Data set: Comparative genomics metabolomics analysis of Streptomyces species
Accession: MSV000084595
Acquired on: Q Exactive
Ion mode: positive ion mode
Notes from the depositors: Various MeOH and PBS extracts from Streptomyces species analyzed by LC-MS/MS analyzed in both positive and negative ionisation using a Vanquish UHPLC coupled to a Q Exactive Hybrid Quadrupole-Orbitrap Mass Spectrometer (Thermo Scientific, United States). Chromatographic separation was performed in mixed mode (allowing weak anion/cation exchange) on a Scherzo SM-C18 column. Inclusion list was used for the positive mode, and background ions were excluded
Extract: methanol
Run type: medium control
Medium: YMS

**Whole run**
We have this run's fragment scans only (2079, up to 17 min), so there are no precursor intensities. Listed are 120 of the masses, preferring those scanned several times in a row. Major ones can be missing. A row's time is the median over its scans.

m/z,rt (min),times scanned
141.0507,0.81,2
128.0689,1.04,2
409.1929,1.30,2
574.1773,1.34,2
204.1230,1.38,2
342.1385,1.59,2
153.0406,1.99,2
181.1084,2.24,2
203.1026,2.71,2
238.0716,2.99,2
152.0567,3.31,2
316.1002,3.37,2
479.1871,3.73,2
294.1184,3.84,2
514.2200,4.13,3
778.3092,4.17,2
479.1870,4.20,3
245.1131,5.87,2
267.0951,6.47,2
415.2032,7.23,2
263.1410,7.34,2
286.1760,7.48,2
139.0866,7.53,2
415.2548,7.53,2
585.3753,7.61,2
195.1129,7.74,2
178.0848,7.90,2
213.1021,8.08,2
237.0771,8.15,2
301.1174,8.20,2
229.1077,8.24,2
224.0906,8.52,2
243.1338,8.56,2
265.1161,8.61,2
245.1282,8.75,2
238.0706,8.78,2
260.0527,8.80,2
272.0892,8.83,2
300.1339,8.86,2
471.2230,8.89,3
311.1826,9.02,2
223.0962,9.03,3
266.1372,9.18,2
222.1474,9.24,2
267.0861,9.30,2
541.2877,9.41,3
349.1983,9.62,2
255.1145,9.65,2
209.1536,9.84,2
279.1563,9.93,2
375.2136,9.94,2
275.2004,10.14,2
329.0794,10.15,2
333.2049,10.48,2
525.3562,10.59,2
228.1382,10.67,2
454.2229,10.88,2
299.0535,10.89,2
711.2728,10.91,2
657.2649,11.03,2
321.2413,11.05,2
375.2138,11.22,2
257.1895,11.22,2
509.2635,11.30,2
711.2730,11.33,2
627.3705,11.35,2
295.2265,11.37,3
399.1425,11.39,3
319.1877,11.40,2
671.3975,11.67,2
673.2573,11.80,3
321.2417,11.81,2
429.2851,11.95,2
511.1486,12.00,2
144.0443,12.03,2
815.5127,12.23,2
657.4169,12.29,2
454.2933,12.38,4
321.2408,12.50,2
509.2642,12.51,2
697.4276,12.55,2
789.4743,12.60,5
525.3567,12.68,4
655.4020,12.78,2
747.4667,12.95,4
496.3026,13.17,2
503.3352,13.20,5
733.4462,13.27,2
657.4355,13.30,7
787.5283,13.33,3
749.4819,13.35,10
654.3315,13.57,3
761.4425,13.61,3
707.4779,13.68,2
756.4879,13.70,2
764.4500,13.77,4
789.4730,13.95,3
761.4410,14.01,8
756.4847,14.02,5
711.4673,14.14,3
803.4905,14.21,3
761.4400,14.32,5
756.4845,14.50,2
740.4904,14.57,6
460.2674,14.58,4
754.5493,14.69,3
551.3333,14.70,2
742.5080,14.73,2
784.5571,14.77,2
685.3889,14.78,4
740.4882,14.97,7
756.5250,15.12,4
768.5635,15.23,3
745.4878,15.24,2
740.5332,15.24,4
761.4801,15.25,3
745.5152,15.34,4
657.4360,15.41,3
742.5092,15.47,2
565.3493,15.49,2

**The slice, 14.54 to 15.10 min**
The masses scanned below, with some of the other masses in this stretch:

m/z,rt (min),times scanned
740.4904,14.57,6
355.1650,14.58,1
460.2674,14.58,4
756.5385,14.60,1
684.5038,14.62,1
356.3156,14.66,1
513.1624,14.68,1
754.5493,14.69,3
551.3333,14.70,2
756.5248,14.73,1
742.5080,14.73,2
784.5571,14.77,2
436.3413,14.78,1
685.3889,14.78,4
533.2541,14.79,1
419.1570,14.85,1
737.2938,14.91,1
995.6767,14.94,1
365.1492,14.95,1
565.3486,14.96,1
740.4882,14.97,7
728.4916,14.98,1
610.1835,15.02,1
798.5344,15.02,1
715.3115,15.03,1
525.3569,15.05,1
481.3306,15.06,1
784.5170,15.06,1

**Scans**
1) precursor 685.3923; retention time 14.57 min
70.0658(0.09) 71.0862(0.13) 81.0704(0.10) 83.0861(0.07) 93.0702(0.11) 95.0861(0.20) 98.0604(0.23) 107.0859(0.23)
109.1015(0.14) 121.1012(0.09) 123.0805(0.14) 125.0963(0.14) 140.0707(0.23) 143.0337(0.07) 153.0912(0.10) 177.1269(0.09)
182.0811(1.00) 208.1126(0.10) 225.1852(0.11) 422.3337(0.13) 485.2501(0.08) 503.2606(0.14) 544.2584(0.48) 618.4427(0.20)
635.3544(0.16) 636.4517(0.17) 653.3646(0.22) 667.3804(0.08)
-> Fragments with one fitting formula: 153.0912 C9H13O2+, 140.0707 C7H10NO2+, 125.0963 C8H13O+, 123.0805 C8H11O+, 121.1012 C9H13+, 109.1015 C8H13+, 107.0859 C8H11+, 98.0604 C5H8NO+, 95.0861 C7H11+, 93.0702 C7H9+, 83.0861 C6H11+, 81.0704 C6H9+.

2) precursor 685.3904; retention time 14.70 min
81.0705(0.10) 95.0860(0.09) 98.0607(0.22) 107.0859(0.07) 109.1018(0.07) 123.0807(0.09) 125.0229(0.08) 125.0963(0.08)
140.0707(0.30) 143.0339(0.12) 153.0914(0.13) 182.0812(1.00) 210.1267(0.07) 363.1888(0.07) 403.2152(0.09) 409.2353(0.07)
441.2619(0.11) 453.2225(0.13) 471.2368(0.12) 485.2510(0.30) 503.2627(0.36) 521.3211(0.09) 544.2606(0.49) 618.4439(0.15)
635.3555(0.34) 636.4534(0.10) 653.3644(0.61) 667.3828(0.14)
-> Mass differences fit CH4O to 653.3644. Fragments with one fitting formula: 153.0914 C9H13O2+, 143.0339 C6H7O4+, 140.0707 C7H10NO2+, 125.0963 C8H13O+, 123.0807 C8H11O+, 109.1018 C8H13+, 107.0859 C8H11+, 98.0607 C5H8NO+, 95.0860 C7H11+, 81.0705 C6H9+.

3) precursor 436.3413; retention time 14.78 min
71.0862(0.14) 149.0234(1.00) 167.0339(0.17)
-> C26H46NO4+; most likely C26H42O4 as [M+NH4]+. No structure assigned. Class: Benzene and substituted derivatives.
Peak assignments: 71.0862 = C5H11+ | 149.0234 = C8H5O3+ | 167.0339 = C8H7O4+
Candidates for C26H42O4 [M+NH4]+, with the chance of each: Dinonyl phthalate, CCCCCCCCCOC(=O)c1ccccc1C(=O)OCCCCCCCCC, p=0.11 | Octyl decyl phthalate, CCCCCCCCCCOC(=O)c1ccccc1C(=O)OCCCCCCCC, p=0.05 | 1-O-heptyl 2-O-undecyl benzene-1,2-dicarboxylate, CCCCCCCCCCCOC(=O)c1ccccc1C(=O)OCCCCCCC, p=0.04 | bis(2-ethylheptyl) benzene-1,2-dicarboxylate, CCCCCC(CC)COC(=O)c1ccccc1C(=O)OCC(CC)CCCCC, p=0.03 | other, p=0.77

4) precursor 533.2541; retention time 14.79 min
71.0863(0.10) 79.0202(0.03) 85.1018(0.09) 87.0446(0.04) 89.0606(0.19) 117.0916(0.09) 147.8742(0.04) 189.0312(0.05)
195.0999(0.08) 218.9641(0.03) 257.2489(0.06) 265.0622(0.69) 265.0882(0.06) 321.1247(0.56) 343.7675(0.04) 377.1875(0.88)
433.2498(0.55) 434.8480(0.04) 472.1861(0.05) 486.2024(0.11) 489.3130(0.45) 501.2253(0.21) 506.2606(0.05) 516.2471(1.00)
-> Best ion formula, uncertain: C33H33N4O3+. A better scan would help confirm this.

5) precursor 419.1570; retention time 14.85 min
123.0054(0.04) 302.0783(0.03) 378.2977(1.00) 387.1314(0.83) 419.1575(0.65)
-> Best ion formula, uncertain: C22H24N2NaO5+. This ion alone may not settle the call.

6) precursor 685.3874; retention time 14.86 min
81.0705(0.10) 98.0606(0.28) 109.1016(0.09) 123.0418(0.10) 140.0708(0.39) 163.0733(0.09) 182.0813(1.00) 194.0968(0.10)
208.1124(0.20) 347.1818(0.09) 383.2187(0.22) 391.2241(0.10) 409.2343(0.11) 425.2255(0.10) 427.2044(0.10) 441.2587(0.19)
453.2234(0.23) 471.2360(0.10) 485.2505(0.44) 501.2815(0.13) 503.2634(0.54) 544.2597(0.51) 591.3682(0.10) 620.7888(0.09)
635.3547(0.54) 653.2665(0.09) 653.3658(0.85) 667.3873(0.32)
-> Fragments with one fitting formula: 140.0708 C7H10NO2+, 109.1016 C8H13+, 98.0606 C5H8NO+, 81.0705 C6H9+.

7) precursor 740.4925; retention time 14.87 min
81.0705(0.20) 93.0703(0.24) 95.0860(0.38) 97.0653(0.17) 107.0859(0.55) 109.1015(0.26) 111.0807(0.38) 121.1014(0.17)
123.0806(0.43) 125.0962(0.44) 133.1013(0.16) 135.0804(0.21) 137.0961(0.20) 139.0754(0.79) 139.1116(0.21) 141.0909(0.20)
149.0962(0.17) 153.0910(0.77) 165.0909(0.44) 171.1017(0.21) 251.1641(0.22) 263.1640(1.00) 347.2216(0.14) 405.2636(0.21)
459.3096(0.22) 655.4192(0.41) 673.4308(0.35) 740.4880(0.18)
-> C40H70NO11+; most likely C40H66O11 as [M+NH4]+. No structure assigned.
Peak assignments: 81.0705 = C6H9+ | 93.0703 = C7H9+ | 95.0860 = C7H11+ | 97.0653 = C6H9O+ | 107.0859 = C8H11+ | 109.1015 = C8H13+ | 111.0807 = C7H11O+ | 121.1014 = C9H13+ | 123.0806 = C8H11O+ | 125.0962 = C8H13O+ | 133.1013 = C10H13+ | 135.0804 = C9H11O+ | 137.0961 = C9H13O+ | 139.0754 = C8H11O2+ | 139.1116 = C9H15O+ | 141.0909 = C8H13O2+ | 149.0962 = C10H13O+ | 153.0910 = C9H13O2+ | 165.0909 = C10H13O2+ | 171.1017 = C9H15O3+ | 251.1641 = C15H23O3+ | 263.1640 = C16H23O3+ | 347.2216 = C21H31O4+ | 405.2636 = C24H37O5+ | 673.4308 = C39H61O9+ | 740.4880 = C40H70NO11+ precursor

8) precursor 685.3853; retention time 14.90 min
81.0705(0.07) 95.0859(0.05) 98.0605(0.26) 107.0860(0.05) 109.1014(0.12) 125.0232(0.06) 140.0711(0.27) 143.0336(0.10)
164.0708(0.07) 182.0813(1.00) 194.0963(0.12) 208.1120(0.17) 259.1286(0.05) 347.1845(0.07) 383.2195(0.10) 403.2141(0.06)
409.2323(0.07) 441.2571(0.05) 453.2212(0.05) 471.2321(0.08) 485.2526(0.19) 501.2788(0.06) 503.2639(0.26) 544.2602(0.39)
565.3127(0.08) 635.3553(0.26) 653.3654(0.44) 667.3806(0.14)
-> Fragments with one fitting formula: 140.0711 C7H10NO2+, 125.0232 C6H5O3+, 109.1014 C8H13+, 107.0860 C8H11+, 98.0605 C5H8NO+, 95.0859 C7H11+.

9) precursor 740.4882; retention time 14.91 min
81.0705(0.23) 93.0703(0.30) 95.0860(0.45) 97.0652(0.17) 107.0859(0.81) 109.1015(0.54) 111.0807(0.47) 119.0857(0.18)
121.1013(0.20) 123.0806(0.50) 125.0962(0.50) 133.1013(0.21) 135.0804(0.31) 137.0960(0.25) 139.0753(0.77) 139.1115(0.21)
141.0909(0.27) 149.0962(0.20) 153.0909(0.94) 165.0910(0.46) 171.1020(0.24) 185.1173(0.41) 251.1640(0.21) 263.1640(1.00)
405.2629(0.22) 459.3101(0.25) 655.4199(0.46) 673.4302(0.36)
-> Fragments with one fitting formula: 171.1020 C9H15O3+, 149.0962 C10H13O+, 141.0909 C8H13O2+, 139.1115 C9H15O+, 137.0960 C9H13O+, 135.0804 C9H11O+, 133.1013 C10H13+, 125.0962 C8H13O+, 123.0806 C8H11O+, 121.1013 C9H13+, 119.0857 C9H11+, 111.0807 C7H11O+, 109.1015 C8H13+, 107.0859 C8H11+, 97.0652 C6H9O+, 95.0860 C7H11+, 93.0703 C7H9+, 81.0705 C6H9+. Candidate ion formulas, none certain: C47H66NO6+, score 0.50; C40H71NO9P+, score 0.08.

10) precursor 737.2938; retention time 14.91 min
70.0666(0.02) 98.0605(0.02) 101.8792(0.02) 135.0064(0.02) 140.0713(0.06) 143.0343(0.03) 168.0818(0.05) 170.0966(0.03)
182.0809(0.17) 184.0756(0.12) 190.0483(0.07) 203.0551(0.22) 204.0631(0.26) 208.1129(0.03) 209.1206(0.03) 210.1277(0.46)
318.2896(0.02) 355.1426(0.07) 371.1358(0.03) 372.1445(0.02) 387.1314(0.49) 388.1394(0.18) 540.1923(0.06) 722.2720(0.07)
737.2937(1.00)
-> Fragments with one fitting formula: 170.0966 C12H12N+, 143.0343 C6H7O4+, 140.0713 C7H10NO2+.

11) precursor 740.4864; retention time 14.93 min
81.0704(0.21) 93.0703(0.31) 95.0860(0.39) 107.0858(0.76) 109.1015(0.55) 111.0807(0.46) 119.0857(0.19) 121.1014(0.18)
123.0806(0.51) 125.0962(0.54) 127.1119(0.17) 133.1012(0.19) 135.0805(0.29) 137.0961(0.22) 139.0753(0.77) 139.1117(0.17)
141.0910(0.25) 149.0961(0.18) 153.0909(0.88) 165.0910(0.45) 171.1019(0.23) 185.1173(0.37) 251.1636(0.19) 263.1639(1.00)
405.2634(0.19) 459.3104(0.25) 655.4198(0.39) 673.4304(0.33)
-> Candidate ion formulas, none certain: C40H71NO9P+, score 0.72. The first would be C40H70NO9P as [M+H]+. If C40H71NO9P+: peaks explained: 459.3104 C28H43O5+, 405.2634 C24H37O5+, 263.1639 C16H23O3+, 251.1636 C15H23O3+, 185.1173 C10H17O3+, 171.1019 C9H15O3+, 165.0910 C10H13O2+, 153.0909 C9H13O2+, 149.0961 C10H13O+, 141.0910 C8H13O2+, 139.1117 C9H15O+, 139.0753 C8H11O2+, 137.0961 C9H13O+, 135.0805 C9H11O+, 133.1012 C10H13+, 127.1119 C8H15O+, 125.0962 C8H13O+, 123.0806 C8H11O+, 121.1014 C9H13+, 119.0857 C9H11+, 111.0807 C7H11O+, 109.1015 C8H13+, 107.0858 C8H11+, 95.0860 C7H11+, 93.0703 C7H9+, 81.0704 C6H9+.

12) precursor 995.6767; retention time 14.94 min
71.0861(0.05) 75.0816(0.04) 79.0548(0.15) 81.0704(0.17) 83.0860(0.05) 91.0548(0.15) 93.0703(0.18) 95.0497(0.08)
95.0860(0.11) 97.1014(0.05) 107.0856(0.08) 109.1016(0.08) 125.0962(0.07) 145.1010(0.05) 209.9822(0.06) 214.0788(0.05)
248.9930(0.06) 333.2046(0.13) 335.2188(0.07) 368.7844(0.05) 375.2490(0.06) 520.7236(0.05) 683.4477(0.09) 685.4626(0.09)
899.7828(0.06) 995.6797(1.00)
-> Fragments with one fitting formula: 145.1010 C11H13+, 125.0962 C8H13O+, 109.1016 C8H13+, 107.0856 C8H11+, 97.1014 C7H13+, 95.0860 C7H11+, 95.0497 C6H7O+, 93.0703 C7H9+, 91.0548 C7H7+, 83.0860 C6H11+, 81.0704 C6H9+, 79.0548 C6H7+, 71.0861 C5H11+.

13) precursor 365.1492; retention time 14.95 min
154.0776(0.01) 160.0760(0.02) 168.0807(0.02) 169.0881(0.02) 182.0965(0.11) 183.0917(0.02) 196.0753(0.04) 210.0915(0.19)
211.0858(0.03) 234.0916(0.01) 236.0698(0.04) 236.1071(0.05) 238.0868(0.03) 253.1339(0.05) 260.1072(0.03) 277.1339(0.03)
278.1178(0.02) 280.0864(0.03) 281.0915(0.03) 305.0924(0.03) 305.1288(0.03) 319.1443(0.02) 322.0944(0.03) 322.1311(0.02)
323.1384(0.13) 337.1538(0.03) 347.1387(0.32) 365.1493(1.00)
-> C21H21N2O4+; most likely C21H20N2O4 as [M+H]+. No structure assigned.
Peak assignments: 160.0760 = C10H10NO+ | 168.0807 = C12H10N+ | 182.0965 = C13H12N+ | 183.0917 = C12H11N2+ | 196.0753 = C13H10NO+ | 210.0915 = C14H12NO+ | 234.0916 = C16H12NO+ | 236.1071 = C16H14NO+ | 238.0868 = C15H12NO2+ | 253.1339 = C16H17N2O+ | 260.1072 = C18H14NO+ | 277.1339 = C18H17N2O+ | 278.1178 = C18H16NO2+ | 305.0924 = C18H13N2O3+ | 305.1288 = C19H17N2O2+ | 319.1443 = C20H19N2O2+ | 347.1387 = C21H19N2O3+ | 365.1493 = C21H21N2O4+ precursor

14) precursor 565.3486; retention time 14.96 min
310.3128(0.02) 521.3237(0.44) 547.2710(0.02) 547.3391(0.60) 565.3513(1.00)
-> Mass differences fit H2O to 547.3391. Candidate ion formulas, none certain: C30H49N2O8+, score 0.86; C33H50NaO6+, score 0.09. The first would be C30H48N2O8 as [M+H]+. If C30H49N2O8+: fragments: 547.3391 C30H47N2O7+, 521.3237 C28H45N2O7+.

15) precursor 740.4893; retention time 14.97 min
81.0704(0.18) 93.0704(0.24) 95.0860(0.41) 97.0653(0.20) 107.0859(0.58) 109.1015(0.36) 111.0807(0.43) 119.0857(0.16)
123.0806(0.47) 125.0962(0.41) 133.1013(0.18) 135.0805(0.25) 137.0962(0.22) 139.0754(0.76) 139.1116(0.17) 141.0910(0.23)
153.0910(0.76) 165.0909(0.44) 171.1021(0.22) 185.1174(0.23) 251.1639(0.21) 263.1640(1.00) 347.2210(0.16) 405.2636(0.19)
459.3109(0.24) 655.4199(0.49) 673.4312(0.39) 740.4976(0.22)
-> Fragments with one fitting formula: 171.1021 C9H15O3+, 141.0910 C8H13O2+, 139.1116 C9H15O+, 137.0962 C9H13O+, 135.0805 C9H11O+, 133.1013 C10H13+, 125.0962 C8H13O+, 123.0806 C8H11O+, 119.0857 C9H11+, 111.0807 C7H11O+, 109.1015 C8H13+, 107.0859 C8H11+, 97.0653 C6H9O+, 95.0860 C7H11+, 93.0704 C7H9+, 81.0704 C6H9+. Candidate ion formulas, none certain: C47H66NO6+, score 0.22.

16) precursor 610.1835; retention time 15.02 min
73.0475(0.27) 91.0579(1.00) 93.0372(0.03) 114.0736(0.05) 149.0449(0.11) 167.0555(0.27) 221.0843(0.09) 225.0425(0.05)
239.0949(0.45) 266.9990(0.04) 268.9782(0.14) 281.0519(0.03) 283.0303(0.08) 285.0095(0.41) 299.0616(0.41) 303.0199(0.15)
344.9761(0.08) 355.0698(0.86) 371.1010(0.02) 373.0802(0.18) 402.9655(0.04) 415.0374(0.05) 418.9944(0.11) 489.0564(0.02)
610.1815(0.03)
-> Likely siloxane background ion.

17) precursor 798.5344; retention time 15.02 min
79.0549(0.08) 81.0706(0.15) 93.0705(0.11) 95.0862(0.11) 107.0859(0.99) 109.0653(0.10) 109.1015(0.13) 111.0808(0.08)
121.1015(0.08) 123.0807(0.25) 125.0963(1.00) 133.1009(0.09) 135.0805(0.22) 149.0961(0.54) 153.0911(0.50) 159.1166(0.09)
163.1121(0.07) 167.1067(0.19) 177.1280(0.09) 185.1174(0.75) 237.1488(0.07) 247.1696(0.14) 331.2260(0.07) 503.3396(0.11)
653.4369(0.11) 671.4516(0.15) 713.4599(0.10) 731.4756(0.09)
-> Tentatively COC(=O)C(C)C1OC(CC2CC(OC)C(C)C3(O2)OC(C)(C2CCC(C)(C4OC(C5OC(O)(COC(C)=O)C(C)CC5C)CC4C)O2)CC3C)CCC1C or a related isomer (C43H72O12, [M+NH4]+).
Peak assignments: 79.0549 = C6H7+ | 81.0706 = C6H9+ | 93.0705 = C7H9+ | 95.0862 = C7H11+ | 107.0859 = C8H11+ | 109.0653 = C7H9O+ | 109.1015 = C8H13+ | 111.0808 = C7H11O+ | 121.1015 = C9H13+ | 123.0807 = C8H11O+ | 125.0963 = C8H13O+ | 133.1009 = C10H13+ | 135.0805 = C9H11O+ | 149.0961 = C10H13O+ | 153.0911 = C9H13O2+ | 159.1166 = C12H15+ | 163.1121 = C11H15O+ | 167.1067 = C10H15O2+ | 177.1280 = C12H17O+ | 185.1174 = C10H17O3+ | 237.1488 = C14H21O3+ | 247.1696 = C16H23O2+ | 671.4516 = C40H63O8+ | 731.4756 = C42H67O10+
Candidates for C43H72O12 [M+NH4]+, with the chance of each: COC(=O)C(C)C1OC(CC2CC(OC)C(C)C3(O2)OC(C)(C2CCC(C)(C4OC(C5OC(O)(COC(C)=O)C(C)CC5C)CC4C)O2)CC3C)CCC1C, p=0.27 | COC1CC(CC2CCC(C)C(C(C)C(=O)O)O2)OC2(OC(C)(C3CCC(C)(C4OC(C5OC(COC(C)=O)(OC)C(C)CC5C)CC4C)O3)CC2C)C1C (in silico), p=0.03 | other, p=0.70

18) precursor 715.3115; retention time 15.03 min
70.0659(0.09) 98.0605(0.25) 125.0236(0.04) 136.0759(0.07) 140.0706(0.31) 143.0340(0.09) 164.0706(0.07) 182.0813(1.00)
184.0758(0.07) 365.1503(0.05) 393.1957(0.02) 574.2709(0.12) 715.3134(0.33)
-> Fragments with one fitting formula: 143.0340 C6H7O4+, 140.0706 C7H10NO2+, 136.0759 C8H10NO+, 98.0605 C5H8NO+. Candidate ion formulas, none certain: C29H51N2O18+, score 0.14.

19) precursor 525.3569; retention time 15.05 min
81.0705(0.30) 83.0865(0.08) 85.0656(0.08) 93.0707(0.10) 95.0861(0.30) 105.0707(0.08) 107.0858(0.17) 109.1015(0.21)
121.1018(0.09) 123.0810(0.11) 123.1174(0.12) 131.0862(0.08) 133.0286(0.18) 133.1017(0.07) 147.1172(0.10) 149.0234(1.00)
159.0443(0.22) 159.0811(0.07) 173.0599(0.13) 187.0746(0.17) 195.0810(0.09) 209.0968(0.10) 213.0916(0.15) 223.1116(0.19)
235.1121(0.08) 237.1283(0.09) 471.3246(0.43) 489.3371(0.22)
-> Mass differences fit 2 H2O to 489.3371. Fragments with one fitting formula: 147.1172 C11H15+, 133.1017 C10H13+, 131.0862 C10H11+, 123.1174 C9H15+, 123.0810 C8H11O+, 121.1018 C9H13+, 109.1015 C8H13+, 107.0858 C8H11+, 95.0861 C7H11+, 81.0705 C6H9+.

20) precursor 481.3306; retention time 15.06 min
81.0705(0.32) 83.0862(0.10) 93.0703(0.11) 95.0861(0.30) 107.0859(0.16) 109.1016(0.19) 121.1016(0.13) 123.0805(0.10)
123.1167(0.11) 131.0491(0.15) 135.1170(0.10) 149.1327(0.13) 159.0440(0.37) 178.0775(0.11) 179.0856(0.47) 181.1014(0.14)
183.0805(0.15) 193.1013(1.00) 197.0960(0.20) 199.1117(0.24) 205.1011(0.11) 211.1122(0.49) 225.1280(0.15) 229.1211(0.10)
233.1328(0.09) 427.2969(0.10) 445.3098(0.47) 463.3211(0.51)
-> The ion is C31H45O4+.
Peak assignments: 81.0705 = C6H9+ | 83.0862 = C6H11+ | 93.0703 = C7H9+ | 95.0861 = C7H11+ | 107.0859 = C8H11+ | 109.1016 = C8H13+ | 121.1016 = C9H13+ | 123.0805 = C8H11O+ | 123.1167 = C9H15+ | 131.0491 = C9H7O+ | 135.1170 = C10H15+ | 149.1327 = C11H17+ | 159.0440 = C10H7O2+ | 178.0775 = C14H10+• | 179.0856 = C14H11+ | 181.1014 = C14H13+ | 183.0805 = C13H11O+ | 193.1013 = C15H13+ | 197.0960 = C14H13O+ | 199.1117 = C14H15O+ | 205.1011 = C16H13+ | 211.1122 = C15H15O+ | 225.1280 = C16H17O+ | 233.1328 = C18H17+ | 445.3098 = C31H41O2+ | 463.3211 = C31H43O3+

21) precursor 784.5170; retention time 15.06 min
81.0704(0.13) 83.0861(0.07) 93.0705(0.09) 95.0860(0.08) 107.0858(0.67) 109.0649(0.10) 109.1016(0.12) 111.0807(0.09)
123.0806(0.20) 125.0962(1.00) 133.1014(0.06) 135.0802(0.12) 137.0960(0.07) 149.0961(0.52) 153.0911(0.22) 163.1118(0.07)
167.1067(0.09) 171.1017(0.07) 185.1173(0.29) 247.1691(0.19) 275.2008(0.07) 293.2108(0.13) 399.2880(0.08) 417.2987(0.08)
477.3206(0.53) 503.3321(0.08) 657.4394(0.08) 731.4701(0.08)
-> Tentatively COC1CC(CC2CCC(C)C(C(C)C(=O)O)O2)OC2(OC(C)(C3CCC(C)(C4OC(C5OC(O)(COC(C)=O)C(C)CC5C)CC4C)O3)CC2C)C1C or a related isomer (C42H70O12, [M+NH4]+).
Peak assignments: 81.0704 = C6H9+ | 83.0861 = C6H11+ | 93.0705 = C7H9+ | 95.0860 = C7H11+ | 107.0858 = C8H11+ | 109.0649 = C7H9O+ | 109.1016 = C8H13+ | 111.0807 = C7H11O+ | 123.0806 = C8H11O+ | 125.0962 = C8H13O+ | 133.1014 = C10H13+ | 135.0802 = C9H11O+ | 137.0960 = C9H13O+ | 149.0961 = C10H13O+ | 153.0911 = C9H13O2+ | 163.1118 = C11H15O+ | 167.1067 = C10H15O2+ | 171.1017 = C9H15O3+ | 185.1173 = C10H17O3+ | 247.1691 = C16H23O2+ | 275.2008 = C18H27O2+ | 293.2108 = C18H29O3+ | 477.3206 = C28H45O6+
Candidates for C42H70O12 [M+NH4]+, with the chance of each: COC1CC(CC2CCC(C)C(C(C)C(=O)O)O2)OC2(OC(C)(C3CCC(C)(C4OC(C5OC(O)(COC(C)=O)C(C)CC5C)CC4C)O3)CC2C)C1C, p=0.39 | other, p=0.61

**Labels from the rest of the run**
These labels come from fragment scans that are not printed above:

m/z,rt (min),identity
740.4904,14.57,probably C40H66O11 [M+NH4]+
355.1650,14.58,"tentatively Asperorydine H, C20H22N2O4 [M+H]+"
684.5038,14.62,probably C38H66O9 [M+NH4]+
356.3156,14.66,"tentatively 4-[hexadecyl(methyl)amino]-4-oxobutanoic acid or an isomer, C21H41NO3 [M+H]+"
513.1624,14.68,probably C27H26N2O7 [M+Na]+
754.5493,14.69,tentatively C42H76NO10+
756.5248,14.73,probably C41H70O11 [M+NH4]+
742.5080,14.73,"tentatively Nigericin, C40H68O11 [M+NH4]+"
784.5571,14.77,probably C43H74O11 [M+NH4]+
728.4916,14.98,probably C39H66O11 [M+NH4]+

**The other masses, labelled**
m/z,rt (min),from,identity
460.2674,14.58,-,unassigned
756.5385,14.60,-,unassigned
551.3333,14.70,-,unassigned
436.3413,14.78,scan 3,probably C26H42O4 [M+NH4]+
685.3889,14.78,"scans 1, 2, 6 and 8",unassigned
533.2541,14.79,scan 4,tentatively C33H33N4O3+
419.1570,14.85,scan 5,tentatively C22H24N2NaO5+
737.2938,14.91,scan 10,unassigned
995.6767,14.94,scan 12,unassigned
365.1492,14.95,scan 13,probably C21H20N2O4 [M+H]+
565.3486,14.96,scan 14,unassigned
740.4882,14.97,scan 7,probably C40H66O11 [M+NH4]+
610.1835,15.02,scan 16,probably a siloxane background ion
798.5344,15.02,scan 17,"tentatively COC(=O)C(C)C1OC(CC2CC(OC)C(C)C3(O2)OC(C)(C2CCC(C)(C4OC(C5OC(O)(COC(C)=O)C(C)CC5C)CC4C)O2)CC3C)CCC1C or an isomer, C43H72O12 [M+NH4]+"
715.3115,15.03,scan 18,unassigned
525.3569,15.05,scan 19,unassigned
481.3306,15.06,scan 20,C31H45O4+
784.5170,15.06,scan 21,"tentatively COC1CC(CC2CCC(C)C(C(C)C(=O)O)O2)OC2(OC(C)(C3CCC(C)(C4OC(C5OC(O)(COC(C)=O)C(C)CC5C)CC4C)O3)CC2C)C1C or an isomer, C42H70O12 [M+NH4]+"